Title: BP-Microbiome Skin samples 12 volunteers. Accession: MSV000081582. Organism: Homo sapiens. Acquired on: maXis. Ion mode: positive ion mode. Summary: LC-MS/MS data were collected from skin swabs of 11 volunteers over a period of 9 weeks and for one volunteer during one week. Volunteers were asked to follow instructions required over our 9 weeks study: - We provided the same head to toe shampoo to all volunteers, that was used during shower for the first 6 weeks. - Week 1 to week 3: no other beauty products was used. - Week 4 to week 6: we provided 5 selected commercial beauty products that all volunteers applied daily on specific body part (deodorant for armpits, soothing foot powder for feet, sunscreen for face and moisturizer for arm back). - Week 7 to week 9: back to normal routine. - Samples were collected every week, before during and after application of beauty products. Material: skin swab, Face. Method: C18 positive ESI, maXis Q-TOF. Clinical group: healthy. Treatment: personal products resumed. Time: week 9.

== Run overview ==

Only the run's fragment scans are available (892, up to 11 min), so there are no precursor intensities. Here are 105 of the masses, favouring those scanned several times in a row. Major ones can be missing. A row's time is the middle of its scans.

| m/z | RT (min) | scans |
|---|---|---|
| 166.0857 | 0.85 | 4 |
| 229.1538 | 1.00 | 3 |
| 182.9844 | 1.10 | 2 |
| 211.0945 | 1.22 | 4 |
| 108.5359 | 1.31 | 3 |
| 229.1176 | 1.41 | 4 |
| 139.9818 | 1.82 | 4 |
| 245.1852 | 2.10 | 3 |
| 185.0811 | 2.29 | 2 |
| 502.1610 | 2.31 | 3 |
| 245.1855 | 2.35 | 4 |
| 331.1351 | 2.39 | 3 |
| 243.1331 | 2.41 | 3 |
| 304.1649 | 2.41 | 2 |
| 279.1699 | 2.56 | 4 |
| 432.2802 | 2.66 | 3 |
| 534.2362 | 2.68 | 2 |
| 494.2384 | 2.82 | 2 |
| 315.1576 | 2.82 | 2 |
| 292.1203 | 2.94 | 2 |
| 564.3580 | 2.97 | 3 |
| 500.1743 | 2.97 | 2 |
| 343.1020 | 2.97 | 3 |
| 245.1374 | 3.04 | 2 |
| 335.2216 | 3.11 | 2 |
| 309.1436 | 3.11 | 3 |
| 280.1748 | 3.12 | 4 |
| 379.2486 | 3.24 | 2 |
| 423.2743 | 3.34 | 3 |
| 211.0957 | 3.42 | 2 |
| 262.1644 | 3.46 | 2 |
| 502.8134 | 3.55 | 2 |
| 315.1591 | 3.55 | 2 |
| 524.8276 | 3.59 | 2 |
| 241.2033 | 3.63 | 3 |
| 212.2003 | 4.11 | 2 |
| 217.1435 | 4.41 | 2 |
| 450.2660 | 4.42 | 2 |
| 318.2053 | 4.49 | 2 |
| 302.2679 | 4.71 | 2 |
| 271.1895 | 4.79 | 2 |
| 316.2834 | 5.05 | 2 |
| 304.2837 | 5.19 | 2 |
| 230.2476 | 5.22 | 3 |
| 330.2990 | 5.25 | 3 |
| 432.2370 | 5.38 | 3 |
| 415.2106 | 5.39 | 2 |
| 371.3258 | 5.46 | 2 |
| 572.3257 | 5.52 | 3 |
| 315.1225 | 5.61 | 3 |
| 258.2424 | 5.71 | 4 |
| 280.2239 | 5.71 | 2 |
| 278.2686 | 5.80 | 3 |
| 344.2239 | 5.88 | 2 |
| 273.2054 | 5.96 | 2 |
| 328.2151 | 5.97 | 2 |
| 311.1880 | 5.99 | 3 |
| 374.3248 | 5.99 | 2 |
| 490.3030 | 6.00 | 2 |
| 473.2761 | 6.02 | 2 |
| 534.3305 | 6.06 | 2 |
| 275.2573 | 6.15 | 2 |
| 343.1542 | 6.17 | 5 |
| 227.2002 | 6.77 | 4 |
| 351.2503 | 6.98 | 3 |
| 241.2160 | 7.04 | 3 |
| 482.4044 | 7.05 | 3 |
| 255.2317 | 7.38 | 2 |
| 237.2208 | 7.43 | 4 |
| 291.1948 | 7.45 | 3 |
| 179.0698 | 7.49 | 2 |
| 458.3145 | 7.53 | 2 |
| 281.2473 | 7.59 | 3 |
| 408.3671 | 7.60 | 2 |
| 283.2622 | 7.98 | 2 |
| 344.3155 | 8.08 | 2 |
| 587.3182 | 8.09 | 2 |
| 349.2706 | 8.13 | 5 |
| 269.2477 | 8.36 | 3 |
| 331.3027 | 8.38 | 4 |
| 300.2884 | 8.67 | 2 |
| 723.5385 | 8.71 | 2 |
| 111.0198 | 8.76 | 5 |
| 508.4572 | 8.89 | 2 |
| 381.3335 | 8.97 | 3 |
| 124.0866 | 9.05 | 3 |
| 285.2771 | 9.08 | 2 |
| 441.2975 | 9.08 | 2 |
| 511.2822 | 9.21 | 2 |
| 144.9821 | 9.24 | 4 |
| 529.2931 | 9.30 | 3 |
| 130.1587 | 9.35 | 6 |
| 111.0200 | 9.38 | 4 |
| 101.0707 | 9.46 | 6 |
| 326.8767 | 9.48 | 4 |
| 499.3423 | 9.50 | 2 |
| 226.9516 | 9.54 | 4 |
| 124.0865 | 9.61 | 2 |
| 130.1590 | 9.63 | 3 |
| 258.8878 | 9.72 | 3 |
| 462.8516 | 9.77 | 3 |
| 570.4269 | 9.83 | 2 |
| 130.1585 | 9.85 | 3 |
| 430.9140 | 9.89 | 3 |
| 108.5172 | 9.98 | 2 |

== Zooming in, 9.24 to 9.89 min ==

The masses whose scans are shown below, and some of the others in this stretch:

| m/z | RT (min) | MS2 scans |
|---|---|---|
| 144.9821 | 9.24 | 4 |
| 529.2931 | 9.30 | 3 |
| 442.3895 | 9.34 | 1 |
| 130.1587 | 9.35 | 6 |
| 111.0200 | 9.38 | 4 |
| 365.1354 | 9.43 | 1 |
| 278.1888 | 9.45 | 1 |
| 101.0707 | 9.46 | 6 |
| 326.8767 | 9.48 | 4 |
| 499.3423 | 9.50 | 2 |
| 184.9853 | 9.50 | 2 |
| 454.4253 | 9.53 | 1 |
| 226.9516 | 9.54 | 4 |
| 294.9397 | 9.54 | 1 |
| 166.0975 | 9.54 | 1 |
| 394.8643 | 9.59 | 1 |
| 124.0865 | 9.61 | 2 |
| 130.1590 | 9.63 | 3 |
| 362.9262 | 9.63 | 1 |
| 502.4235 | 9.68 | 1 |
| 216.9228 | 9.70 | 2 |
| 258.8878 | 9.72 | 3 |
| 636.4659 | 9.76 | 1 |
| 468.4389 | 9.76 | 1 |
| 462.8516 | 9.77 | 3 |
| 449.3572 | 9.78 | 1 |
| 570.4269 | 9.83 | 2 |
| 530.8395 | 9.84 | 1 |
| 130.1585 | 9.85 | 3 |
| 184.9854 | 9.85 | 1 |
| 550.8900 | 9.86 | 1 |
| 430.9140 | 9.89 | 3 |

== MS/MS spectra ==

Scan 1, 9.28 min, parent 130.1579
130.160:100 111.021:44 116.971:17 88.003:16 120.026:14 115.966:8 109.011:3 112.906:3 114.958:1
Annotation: Ion formula probably C8H20N+. A better scan would help confirm this.

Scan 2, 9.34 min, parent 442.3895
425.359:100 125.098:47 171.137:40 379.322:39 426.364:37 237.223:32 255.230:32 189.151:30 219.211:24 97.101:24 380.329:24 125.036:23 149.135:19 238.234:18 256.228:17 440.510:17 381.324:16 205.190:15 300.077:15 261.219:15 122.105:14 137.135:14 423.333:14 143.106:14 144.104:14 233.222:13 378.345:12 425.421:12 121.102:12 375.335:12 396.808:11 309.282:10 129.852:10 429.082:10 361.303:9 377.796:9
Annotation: Ion formula probably C26H52NO4+.

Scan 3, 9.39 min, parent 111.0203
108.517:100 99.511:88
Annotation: Ion formula probably C2H8O3P+. A better scan would help confirm this. Much of the strong signal is not assigned to this ion.

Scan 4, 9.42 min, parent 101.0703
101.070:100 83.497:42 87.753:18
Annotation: Ion formula probably C4H9N2O+. A better scan would help confirm this.

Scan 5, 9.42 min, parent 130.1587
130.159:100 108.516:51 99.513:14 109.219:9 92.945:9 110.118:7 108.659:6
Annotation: Ion formula probably C8H20N+. A better scan would help confirm this.

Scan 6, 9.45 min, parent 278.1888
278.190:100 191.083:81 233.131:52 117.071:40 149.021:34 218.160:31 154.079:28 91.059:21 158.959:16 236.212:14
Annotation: Ion formula probably C20H24N+. A better scan would help confirm this.

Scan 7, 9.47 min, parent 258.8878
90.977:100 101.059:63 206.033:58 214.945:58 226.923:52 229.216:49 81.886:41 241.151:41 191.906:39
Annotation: Reads as inorganic or metal-containing ion. A better scan would help confirm this.

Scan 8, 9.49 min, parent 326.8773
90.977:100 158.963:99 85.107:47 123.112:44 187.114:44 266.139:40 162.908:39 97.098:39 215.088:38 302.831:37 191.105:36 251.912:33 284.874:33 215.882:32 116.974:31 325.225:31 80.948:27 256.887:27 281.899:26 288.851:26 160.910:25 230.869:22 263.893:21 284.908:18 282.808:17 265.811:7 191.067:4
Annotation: Reads as inorganic or metal-containing ion. A better scan would help confirm this.

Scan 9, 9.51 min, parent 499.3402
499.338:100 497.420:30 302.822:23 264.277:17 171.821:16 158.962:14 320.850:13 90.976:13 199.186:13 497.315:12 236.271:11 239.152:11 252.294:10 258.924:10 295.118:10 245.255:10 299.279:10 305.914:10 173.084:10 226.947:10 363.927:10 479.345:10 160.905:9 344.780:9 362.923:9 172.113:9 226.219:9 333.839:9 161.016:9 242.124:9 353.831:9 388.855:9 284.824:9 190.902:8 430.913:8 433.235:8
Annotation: Ion formula probably C29H48NaO5+. This ion alone may not settle the call. Much of the strong signal is not assigned to this ion.

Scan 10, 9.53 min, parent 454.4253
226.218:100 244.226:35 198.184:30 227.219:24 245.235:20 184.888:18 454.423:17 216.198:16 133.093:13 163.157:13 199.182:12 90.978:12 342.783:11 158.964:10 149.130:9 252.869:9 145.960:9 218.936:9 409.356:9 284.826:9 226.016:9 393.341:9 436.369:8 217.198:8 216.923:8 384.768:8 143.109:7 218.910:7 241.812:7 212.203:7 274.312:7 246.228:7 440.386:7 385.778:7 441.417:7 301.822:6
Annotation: Ion formula probably C28H56NO3+.
Ranked candidates for C28H55NO3 [M+H]+:
  (14-amino-14-oxotetradecyl) tetradecanoate, CCCCCCCCCCCCCC(=O)OCCCCCCCCCCCCCC(N)=O, p=6%
  [(3R)-1-amino-1-oxotetradecan-3-yl] tetradecanoate, CCCCCCCCCCCCCC(=O)OC(CCCCCCCCCCC)CC(N)=O, p=6%
  not listed, p=88%

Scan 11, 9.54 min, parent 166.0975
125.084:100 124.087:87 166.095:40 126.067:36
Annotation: Ion formula probably C8H12N3O+.

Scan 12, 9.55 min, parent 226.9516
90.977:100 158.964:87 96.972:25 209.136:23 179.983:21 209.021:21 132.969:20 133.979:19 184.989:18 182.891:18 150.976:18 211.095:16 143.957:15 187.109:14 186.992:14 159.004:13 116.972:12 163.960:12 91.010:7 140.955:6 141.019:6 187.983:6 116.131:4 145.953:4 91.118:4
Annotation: Reads as salt cluster ion. A better scan would help confirm this.

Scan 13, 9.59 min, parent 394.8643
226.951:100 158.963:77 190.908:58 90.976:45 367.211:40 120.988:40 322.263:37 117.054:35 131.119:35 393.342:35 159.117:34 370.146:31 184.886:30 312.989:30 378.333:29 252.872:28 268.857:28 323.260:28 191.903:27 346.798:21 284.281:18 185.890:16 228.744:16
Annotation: Fragments with one fitting formula: 159.117 C12H15+, 131.119 C6H15N2O+, 117.054 C5H9O3+.

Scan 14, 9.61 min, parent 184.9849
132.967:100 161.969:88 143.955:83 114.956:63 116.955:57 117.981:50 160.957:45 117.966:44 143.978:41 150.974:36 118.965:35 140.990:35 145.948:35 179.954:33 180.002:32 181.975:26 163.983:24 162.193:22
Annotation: Reads as inorganic or metal-containing ion. A better scan would help confirm this.

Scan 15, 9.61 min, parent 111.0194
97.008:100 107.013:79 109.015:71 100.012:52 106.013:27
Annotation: Ion formula probably C2H8O3P+. A better scan would help confirm this. Much of the strong signal is not assigned to this ion.

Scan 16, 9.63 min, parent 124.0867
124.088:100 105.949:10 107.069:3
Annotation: Ion formula probably C6H10N3+. A better scan would help confirm this.

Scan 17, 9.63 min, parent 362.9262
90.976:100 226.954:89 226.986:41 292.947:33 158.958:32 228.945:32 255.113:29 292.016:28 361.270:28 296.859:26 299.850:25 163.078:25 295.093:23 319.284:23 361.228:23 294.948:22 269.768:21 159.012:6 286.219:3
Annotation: Reads as salt cluster ion. A better scan would help confirm this.

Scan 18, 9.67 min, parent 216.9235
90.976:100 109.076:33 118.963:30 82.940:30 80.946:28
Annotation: Likely salt cluster ion: C2O2ClF3Na3+. A better scan would help confirm this.

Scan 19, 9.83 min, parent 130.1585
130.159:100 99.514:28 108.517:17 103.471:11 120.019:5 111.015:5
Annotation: Ion formula probably C8H20N+. A better scan would help confirm this.

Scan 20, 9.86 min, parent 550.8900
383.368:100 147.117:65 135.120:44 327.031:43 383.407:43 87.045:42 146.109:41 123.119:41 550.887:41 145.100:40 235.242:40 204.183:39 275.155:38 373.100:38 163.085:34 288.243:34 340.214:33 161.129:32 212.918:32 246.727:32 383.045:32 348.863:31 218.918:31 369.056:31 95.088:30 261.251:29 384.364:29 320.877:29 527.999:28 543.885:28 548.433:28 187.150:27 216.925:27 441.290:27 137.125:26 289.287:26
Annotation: Fragments with one fitting formula: 147.117 C11H15+, 87.045 C4H7O2+.

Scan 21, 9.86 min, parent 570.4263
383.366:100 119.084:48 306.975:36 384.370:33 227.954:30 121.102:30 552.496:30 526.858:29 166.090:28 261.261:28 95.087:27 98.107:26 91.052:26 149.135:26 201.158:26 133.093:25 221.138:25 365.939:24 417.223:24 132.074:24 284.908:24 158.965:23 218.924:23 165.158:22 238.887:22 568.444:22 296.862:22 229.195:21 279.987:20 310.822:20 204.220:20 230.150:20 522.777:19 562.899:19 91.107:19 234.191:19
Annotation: Fragments with one fitting formula: 121.102 C9H13+, 95.087 C7H11+.

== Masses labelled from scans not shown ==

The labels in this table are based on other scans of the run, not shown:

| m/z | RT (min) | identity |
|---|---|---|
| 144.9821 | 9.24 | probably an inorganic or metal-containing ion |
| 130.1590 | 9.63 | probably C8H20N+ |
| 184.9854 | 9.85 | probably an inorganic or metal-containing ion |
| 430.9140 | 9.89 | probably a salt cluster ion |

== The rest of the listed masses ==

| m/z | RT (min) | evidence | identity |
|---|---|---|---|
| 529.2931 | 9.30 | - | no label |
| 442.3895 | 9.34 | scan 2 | tentatively C26H52NO4+ |
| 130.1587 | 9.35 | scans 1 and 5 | tentatively C8H20N+ |
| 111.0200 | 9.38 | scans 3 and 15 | tentatively C2H8O3P+ (the spectrum may be mixed) |
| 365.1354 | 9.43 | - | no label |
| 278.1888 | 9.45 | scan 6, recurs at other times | tentatively C20H24N+ (perhaps background, or a peak's tail) |
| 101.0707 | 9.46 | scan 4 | tentatively C4H9N2O+ |
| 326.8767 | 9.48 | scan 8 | probably an inorganic or metal-containing ion |
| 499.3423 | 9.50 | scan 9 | tentatively C29H48NaO5+ (the spectrum may be mixed) |
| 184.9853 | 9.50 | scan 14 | probably an inorganic or metal-containing ion |
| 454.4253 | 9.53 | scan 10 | tentatively C28H56NO3+ |
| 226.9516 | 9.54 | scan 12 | probably a salt cluster ion |
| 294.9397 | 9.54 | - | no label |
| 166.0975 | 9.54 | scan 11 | tentatively C8H12N3O+ |
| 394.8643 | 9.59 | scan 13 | no label |
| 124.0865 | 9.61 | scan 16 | tentatively C6H10N3+ |
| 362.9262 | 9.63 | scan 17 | probably a salt cluster ion |
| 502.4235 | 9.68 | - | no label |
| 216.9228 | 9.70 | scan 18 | probably a salt cluster ion |
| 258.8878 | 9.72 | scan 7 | probably an inorganic or metal-containing ion |
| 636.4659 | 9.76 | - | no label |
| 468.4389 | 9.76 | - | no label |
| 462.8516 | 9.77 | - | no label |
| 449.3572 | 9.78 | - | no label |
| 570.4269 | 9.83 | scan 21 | no label |
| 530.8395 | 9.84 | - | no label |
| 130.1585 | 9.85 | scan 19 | tentatively C8H20N+ |
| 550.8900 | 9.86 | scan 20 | no label |